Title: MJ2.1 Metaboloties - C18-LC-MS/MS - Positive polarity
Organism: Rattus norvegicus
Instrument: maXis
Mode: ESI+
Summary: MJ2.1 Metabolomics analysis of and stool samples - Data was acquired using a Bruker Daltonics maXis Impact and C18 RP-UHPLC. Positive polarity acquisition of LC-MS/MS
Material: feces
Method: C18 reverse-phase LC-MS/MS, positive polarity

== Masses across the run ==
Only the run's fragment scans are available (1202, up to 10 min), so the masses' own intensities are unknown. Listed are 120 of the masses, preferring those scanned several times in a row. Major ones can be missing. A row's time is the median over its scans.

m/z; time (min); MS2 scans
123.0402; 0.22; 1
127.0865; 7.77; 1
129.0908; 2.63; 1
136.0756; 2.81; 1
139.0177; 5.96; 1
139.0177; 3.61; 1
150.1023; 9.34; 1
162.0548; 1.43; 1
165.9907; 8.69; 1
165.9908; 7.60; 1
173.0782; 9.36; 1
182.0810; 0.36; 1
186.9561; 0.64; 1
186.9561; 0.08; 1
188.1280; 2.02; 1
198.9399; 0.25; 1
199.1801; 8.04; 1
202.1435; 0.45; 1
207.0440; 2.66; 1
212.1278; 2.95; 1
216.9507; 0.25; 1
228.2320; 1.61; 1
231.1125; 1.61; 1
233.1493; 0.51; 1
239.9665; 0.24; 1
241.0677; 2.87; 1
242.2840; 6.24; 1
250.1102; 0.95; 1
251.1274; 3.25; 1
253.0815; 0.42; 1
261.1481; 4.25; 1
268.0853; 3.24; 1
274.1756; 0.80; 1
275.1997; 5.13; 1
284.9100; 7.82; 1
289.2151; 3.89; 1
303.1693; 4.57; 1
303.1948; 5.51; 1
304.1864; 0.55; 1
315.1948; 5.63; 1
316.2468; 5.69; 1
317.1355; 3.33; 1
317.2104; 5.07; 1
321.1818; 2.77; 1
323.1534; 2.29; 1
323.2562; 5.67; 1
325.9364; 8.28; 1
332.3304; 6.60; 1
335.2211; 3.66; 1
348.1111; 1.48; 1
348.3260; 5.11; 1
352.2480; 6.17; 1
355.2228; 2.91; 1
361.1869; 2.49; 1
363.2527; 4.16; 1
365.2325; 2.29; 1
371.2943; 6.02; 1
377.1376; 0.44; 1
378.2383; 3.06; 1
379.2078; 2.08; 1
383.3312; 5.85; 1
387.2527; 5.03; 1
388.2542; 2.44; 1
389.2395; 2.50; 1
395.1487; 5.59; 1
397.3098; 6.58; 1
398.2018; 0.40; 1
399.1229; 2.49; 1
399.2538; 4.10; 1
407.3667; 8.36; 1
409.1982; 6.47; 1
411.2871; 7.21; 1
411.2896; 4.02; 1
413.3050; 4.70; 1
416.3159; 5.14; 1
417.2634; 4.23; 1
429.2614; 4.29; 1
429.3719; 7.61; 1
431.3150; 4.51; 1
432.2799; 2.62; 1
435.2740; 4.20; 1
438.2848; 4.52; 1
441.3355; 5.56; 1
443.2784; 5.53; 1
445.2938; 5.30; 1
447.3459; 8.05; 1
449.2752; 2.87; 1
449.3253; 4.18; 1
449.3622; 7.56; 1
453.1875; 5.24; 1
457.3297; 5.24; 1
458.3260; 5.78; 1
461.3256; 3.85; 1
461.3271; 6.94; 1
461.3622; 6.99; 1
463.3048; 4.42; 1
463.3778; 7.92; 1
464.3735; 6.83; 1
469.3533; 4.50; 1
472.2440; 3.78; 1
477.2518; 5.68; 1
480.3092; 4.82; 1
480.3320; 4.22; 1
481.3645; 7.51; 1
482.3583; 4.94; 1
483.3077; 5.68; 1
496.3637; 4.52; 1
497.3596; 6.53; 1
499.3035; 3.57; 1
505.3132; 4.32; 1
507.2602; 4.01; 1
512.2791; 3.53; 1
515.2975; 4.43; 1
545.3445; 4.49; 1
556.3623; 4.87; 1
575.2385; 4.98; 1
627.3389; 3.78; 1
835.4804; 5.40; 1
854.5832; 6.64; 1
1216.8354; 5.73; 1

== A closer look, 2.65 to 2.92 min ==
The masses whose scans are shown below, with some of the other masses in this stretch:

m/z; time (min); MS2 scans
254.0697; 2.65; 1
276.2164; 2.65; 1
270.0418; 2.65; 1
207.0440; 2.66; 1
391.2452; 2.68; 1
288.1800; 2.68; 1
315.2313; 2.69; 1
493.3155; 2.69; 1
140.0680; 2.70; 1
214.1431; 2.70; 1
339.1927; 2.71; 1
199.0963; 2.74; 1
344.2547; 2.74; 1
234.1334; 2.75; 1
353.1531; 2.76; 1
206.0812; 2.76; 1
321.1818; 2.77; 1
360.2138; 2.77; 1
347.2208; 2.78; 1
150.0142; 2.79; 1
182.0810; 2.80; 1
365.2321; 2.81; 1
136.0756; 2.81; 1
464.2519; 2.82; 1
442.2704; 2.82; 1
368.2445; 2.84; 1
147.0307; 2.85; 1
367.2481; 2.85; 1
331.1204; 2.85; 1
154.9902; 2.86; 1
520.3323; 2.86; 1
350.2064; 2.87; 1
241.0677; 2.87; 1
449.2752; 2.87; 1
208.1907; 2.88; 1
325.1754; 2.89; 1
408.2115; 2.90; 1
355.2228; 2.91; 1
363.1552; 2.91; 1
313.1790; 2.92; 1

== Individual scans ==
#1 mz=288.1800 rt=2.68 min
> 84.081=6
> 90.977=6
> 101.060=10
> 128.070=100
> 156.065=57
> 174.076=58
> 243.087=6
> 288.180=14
Likely formula C14H25NO5 ([M+H]+, ion C14H26NO5+). Estimated probability 0.90. Class: Carboxylic acids and derivatives.
Annotated peaks:
  84.081 = C5H10N+
  101.060 = C5H9O2+
  128.070 = C6H10NO2+
  156.065 = C7H10NO3+
  174.076 = C7H12NO4+
  288.180 = precursor

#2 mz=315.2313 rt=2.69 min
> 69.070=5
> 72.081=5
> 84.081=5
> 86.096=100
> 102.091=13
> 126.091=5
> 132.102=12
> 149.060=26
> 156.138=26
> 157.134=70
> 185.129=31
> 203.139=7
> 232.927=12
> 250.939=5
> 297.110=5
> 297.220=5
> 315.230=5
By mass alone: 102.091 C5H12NO+, 86.096 C5H12N+, 84.081 C5H10N+, 72.081 C4H10N+. No confident formula. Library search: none.

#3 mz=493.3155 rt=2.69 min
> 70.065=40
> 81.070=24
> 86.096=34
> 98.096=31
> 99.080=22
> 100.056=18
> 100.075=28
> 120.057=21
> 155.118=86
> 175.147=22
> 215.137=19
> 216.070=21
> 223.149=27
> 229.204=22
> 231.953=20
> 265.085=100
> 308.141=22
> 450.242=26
By mass alone: 155.118 C8H15N2O+, 100.075 C5H10NO+, 99.080 C6H11O+, 98.096 C6H12N+, 86.096 C5H12N+, 81.070 C6H9+, 70.065 C4H8N+. No confident formula. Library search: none.

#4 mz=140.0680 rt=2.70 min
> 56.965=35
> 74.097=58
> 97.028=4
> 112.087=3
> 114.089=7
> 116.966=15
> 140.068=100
No confident formula. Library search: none.

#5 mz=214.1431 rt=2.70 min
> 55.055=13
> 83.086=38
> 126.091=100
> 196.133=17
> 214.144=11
Composition C11H20NO3+; not identified further. Estimated probability 1.00.
Annotated peaks:
  55.055 = C4H7+
  83.086 = C6H11+
  126.091 = C7H12NO+ loss of C4H8O2
  196.133 = C11H18NO2+ loss of H2O
  214.144 = precursor

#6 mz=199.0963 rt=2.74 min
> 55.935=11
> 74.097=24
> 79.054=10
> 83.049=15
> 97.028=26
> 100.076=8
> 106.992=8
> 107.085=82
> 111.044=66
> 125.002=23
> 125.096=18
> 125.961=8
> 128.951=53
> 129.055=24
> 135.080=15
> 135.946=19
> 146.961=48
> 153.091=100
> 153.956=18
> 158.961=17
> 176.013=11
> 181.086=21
Composition C10H15O4+; not identified further. Estimated probability 1.00.
Annotated peaks:
  79.054 = C6H7+
  83.049 = C5H7O+
  97.028 = C5H5O2+
  107.085 = C8H11+ loss of C2H4O4
  111.044 = C6H7O2+ loss of C4H8O2
  125.096 = C8H13O+ loss of C2H2O3
  129.055 = C6H9O3+ loss of C4H6O
  135.080 = C9H11O+ loss of CH2O2 + H2O
  153.091 = C9H13O2+ loss of CH2O2
  181.086 = C10H13O3+ loss of H2O

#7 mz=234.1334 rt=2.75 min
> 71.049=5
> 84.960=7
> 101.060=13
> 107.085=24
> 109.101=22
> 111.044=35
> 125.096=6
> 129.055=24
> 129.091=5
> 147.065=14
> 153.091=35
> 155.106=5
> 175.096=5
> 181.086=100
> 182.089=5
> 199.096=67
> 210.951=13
Likely formula C10H16O5 ([M+NH4]+, ion C10H20NO5+). Estimated probability 0.96.
Annotated peaks:
  71.049 = C4H7O+
  101.060 = C5H9O2+
  107.085 = C8H11+
  109.101 = C8H13+
  111.044 = C6H7O2+
  125.096 = C8H13O+
  129.055 = C6H9O3+
  129.091 = C7H13O2+
  147.065 = C6H11O4+ loss of C4H9NO
  153.091 = C9H13O2+
  155.106 = C9H15O2+ loss of CH5NO3
  175.096 = C8H15O4+ loss of C2H5NO
  181.086 = C10H13O3+ loss of 2 H2O + NH3
  199.096 = C10H15O4+ loss of H2O + NH3

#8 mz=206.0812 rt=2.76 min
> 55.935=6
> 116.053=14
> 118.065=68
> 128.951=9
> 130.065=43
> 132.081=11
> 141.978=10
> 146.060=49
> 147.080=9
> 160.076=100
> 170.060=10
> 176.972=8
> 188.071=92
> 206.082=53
Level 2: Indolelactic acid | C11H11NO3 | [M+H]+ | c1cccc2c(CC(O)C(=O)O)c[nH]c12. Compound class: Organoheterocyclic compounds > Indoles and derivatives.
Annotated peaks:
  118.065 = C8H8N+ from *c1c[nH]c2ccccc12
  130.065 = C9H8N+ indolylmethyl (quinolinium)
  132.081 = C9H10N+ from *Cc1c[nH]c2ccccc12
  146.060 = C9H8NO+ loss of C2H4O2
  160.076 = C10H10NO+ loss of CH2O2
  170.060 = C11H8NO+ loss of 2 H2O
  188.071 = C11H10NO2+ loss of H2O
  206.082 = precursor

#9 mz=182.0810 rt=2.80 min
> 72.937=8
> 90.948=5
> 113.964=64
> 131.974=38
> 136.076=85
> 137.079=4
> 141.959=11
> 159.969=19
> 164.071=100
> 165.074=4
Tentative composition C9H12NO3+. Estimated probability 0.68.
Candidates for C9H11NO3 [M+H]+, with the chance of each:
  0.12 Tyrosine, NC(Cc1ccc(O)cc1)C(=O)O
  0.88 not listed
Annotated peaks:
  136.076 = C8H10NO+ loss of CH2O2
  164.071 = C9H10NO2+ loss of H2O

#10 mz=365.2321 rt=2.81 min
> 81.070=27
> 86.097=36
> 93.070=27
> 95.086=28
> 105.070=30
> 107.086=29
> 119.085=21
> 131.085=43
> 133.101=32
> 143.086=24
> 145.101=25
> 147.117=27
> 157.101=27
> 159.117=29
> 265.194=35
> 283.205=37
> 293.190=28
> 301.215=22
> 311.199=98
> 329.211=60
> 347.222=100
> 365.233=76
Precursor loses H2O to 347.222, 2 H2O to 329.211. By mass alone: 159.117 C12H15+, 157.101 C12H13+, 147.117 C11H15+, 145.101 C11H13+, 143.086 C11H11+, 133.101 C10H13+, 131.085 C10H11+, 119.085 C9H11+, 107.086 C8H11+, 105.070 C8H9+, 95.086 C7H11+, 93.070 C7H9+, 86.097 C5H12N+, 81.070 C6H9+. No confident formula. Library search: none.

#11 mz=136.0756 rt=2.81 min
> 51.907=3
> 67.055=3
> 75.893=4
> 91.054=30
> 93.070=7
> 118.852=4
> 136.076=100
Composition C8H10NO+; not identified further. Estimated probability 1.00.
Annotated peaks:
  67.055 = C5H7+ loss of C3H3NO
  91.054 = C7H7+ loss of CH3NO
  93.070 = C7H9+ loss of HNCO
  136.076 = precursor

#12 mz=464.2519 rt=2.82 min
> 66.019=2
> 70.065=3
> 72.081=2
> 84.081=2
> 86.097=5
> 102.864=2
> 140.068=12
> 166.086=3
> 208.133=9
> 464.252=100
Likely formula C25H35N3O4 ([M+Na]+, ion C25H35N3NaO4+). Estimated probability 0.91. Class: Phenols. This ion alone may not settle the call.
Annotated peaks:
  70.065 = C4H8N+
  72.081 = C4H10N+
  84.081 = C5H10N+
  86.097 = C5H12N+
  140.068 = C5H11NNaO2+
  166.086 = C9H12NO2+
  208.133 = C12H18NO2+
  464.252 = precursor

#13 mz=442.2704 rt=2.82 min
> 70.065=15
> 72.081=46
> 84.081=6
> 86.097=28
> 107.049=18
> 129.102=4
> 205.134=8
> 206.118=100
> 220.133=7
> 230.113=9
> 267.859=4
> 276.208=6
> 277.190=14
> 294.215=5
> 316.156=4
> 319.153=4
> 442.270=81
Elutes with scan 12, and the two masses fit one molecule, C25H35N3O4, as [M+Na]+ there and [M+H]+ here. So this ion is probably C25H36N3O4+.
Candidates for C25H35N3O4 [M+H]+, with the chance of each:
  0.17 NCCCCN(CCCNC(=O)CCc1ccc(O)cc1)C(=O)CCc1ccc(O)cc1 (in silico)
  0.03 O=C(CCc1ccc(O)cc1)NCCCCNCCCNC(=O)CCc1ccc(O)cc1 (in silico)
  0.80 not listed
Annotated peaks:
  70.065 = C4H8N+
  72.081 = C4H10N+
  84.081 = C5H10N+
  86.097 = C5H12N+
  107.049 = C7H7O+
  129.102 = C6H13N2O+
  205.134 = C12H17N2O+
  206.118 = C12H16NO2+
  220.133 = C13H18NO2+
  230.113 = C9H16N3O4+
  276.208 = C16H26N3O+
  442.270 = precursor

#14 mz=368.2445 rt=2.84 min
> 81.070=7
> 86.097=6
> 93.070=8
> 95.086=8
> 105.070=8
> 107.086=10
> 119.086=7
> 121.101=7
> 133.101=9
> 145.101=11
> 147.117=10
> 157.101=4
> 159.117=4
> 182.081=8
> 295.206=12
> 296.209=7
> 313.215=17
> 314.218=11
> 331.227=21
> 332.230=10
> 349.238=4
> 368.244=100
By mass alone: 159.117 C12H15+, 157.101 C12H13+, 147.117 C11H15+, 145.101 C11H13+, 133.101 C10H13+, 121.101 C9H13+, 119.086 C9H11+, 107.086 C8H11+, 105.070 C8H9+, 95.086 C7H11+, 93.070 C7H9+, 86.097 C5H12N+, 81.070 C6H9+. No confident formula. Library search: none.

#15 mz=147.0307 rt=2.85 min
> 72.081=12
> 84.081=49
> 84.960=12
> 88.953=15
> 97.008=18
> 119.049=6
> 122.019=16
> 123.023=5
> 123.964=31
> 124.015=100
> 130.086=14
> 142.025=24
No confident formula. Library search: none.

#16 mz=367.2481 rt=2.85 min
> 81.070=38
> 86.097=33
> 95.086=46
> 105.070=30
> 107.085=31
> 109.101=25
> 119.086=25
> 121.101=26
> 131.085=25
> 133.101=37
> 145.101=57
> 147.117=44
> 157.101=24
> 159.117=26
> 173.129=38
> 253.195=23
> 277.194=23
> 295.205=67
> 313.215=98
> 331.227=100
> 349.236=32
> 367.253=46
Precursor loses 2 H2O to 331.227. By mass alone: 173.129 C8H17N2O2+, 159.117 C12H15+, 157.101 C12H13+, 147.117 C11H15+, 145.101 C11H13+, 133.101 C10H13+, 131.085 C10H11+, 121.101 C9H13+, 119.086 C9H11+, 109.101 C8H13+, 107.085 C8H11+, 105.070 C8H9+, 95.086 C7H11+, 86.097 C5H12N+, 81.070 C6H9+. No confident formula. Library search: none.

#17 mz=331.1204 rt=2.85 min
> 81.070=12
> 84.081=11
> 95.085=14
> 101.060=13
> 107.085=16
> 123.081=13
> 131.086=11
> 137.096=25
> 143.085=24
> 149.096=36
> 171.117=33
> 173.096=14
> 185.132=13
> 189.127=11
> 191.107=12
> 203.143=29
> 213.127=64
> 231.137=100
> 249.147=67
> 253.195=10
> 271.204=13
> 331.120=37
By mass alone: 171.117 C13H15+, 149.096 C10H13O+, 143.085 C11H11+, 137.096 C9H13O+, 131.086 C10H11+, 123.081 C8H11O+, 107.085 C8H11+, 101.060 C5H9O2+, 95.085 C7H11+, 84.081 C5H10N+, 81.070 C6H9+. No confident formula. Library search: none.

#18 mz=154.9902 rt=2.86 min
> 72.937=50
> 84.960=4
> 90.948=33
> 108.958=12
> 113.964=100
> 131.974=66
Reads as inorganic or metal-containing ion. Estimated probability 0.80.

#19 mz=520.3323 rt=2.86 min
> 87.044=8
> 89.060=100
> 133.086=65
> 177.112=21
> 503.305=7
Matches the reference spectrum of undecaethylene glycol. Formula C22H46O12, ion [M+NH4]+, structure OCCOCCOCCOCCOCCOCCOCCOCCOCCOCCOCCO. Class: Organic oxygen compounds / Organooxygen compounds.
Annotated peaks:
  87.044 = C4H7O2+
  89.060 = C4H9O2+ from *CCOCCO
  133.086 = C6H13O3+ from *CCOCCOCCO
  177.112 = C8H17O4+ from *CCOCCOCCOCCO
  503.305 = C22H47O12+ loss of NH3

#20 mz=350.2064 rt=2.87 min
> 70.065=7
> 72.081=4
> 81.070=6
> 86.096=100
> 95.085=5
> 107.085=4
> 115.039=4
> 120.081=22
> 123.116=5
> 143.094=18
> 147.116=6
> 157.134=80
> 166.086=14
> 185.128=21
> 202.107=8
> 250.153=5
Tentatively Ile-Ala-Phe, CCC(C)C(N)C(=O)NC(C)C(=O)NC(Cc1ccccc1)C(=O)O or a related isomer (C18H27N3O4, [M+H]+). Estimated probability 0.70. Class: Polypeptides.
Annotated peaks:
  70.065 = C4H8N+
  72.081 = C4H10N+
  81.070 = C6H9+
  86.096 = C5H12N+
  95.085 = C7H11+
  107.085 = C8H11+
  115.039 = C5H7O3+
  120.081 = C8H10N+
  123.116 = C9H15+
  147.116 = C11H15+
  157.134 = C8H17N2O+
  166.086 = C9H12NO2+
  185.128 = C9H17N2O2+
  202.107 = C9H16NO4+

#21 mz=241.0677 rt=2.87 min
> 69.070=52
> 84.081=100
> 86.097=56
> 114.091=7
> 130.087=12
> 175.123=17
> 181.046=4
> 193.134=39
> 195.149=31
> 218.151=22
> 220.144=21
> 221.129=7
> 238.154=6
By mass alone: 69.070 C5H9+. No confident formula. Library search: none.

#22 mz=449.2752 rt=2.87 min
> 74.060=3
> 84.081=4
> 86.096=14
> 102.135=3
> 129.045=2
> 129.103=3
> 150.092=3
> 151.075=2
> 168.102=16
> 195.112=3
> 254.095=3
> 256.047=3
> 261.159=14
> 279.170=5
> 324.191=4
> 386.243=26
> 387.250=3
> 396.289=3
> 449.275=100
Tentative composition C23H37N4O5+. This scan alone may not settle the call. Estimated probability 0.73.
Annotated peaks:
  74.060 = C3H8NO+
  84.081 = C5H10N+
  86.096 = C5H12N+
  129.045 = C8H5N2+
  129.103 = C6H13N2O+
  150.092 = C9H12NO+
  151.075 = C9H11O2+
  168.102 = C9H14NO2+
  261.159 = C15H21N2O2+
  279.170 = C15H23N2O3+
  324.191 = C16H26N3O4+
  386.243 = C22H32N3O3+ loss of CH5NO2
  387.250 = C22H33N3O3+•
  449.275 = precursor

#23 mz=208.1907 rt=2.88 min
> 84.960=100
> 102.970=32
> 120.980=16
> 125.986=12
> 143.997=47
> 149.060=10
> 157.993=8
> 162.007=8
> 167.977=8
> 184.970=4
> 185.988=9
Tentative composition C10H26NO3+. The call may need more than this one scan. Some main peaks are unassigned, so the spectrum may be mixed.

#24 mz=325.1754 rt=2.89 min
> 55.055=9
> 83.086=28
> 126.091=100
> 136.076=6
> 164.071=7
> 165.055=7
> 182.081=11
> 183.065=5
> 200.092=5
Tentative composition C16H25N2O5+. Estimated probability 0.58.
Annotated peaks:
  55.055 = C4H7+
  83.086 = C6H11+
  126.091 = C7H12NO+
  136.076 = C8H10NO+
  164.071 = C9H10NO2+
  165.055 = C9H9O3+
  182.081 = C9H12NO3+
  183.065 = C9H11O4+
  200.092 = C9H14NO4+

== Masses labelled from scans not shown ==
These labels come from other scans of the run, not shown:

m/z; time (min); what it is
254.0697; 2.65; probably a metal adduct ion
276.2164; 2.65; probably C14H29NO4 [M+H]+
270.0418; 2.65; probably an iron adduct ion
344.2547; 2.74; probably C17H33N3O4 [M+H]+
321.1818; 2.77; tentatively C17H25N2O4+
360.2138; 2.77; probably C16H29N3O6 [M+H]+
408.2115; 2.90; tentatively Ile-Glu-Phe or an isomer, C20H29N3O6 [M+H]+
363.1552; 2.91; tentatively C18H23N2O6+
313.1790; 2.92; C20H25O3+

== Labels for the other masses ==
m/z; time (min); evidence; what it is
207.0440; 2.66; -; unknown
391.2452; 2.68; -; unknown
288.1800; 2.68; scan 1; probably C14H25NO5 [M+H]+
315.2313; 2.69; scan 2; unknown
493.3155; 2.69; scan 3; unknown
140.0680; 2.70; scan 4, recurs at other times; unknown (perhaps background, or a peak's tail)
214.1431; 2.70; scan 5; C11H20NO3+
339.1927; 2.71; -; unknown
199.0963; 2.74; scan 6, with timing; probably [M+H-H2O]+ of the molecule that gives 234.1334 (C10H16O5)
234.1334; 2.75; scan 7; probably C10H16O5 [M+NH4]+
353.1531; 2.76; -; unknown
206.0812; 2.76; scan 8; putatively Indolelactic acid, C11H11NO3 [M+H]+
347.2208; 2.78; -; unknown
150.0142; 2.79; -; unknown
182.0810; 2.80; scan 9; tentatively C9H12NO3+
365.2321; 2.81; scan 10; unknown
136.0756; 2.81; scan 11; C8H10NO+
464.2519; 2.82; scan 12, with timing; probably [M+Na]+ of the molecule that gives 442.2704 (C25H35N3O4)
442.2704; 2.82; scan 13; probably C25H35N3O4 [M+H]+
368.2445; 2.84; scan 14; unknown
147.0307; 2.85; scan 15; unknown
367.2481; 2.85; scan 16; unknown
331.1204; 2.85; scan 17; unknown
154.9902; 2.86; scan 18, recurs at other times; probably an inorganic or metal-containing ion (perhaps background, or a peak's tail)
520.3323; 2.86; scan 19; putatively undecaethylene glycol, C22H46O12 [M+NH4]+, usually a lab contaminant
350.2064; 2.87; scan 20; tentatively Ile-Ala-Phe or an isomer, C18H27N3O4 [M+H]+
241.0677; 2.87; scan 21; unknown
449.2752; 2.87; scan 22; tentatively C23H37N4O5+
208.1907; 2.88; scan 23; tentatively C10H26NO3+ (the spectrum may be mixed)
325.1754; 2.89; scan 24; tentatively C16H25N2O5+
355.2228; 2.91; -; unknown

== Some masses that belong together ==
- At 2.75 min, 2 masses probably come from one molecule, C10H16O5: 234.1334 [M+NH4]+ and 199.0963 [M+H-H2O]+.
- At 2.82 min, 2 masses probably come from one molecule, C25H35N3O4: 442.2704 [M+H]+ and 464.2519 [M+Na]+.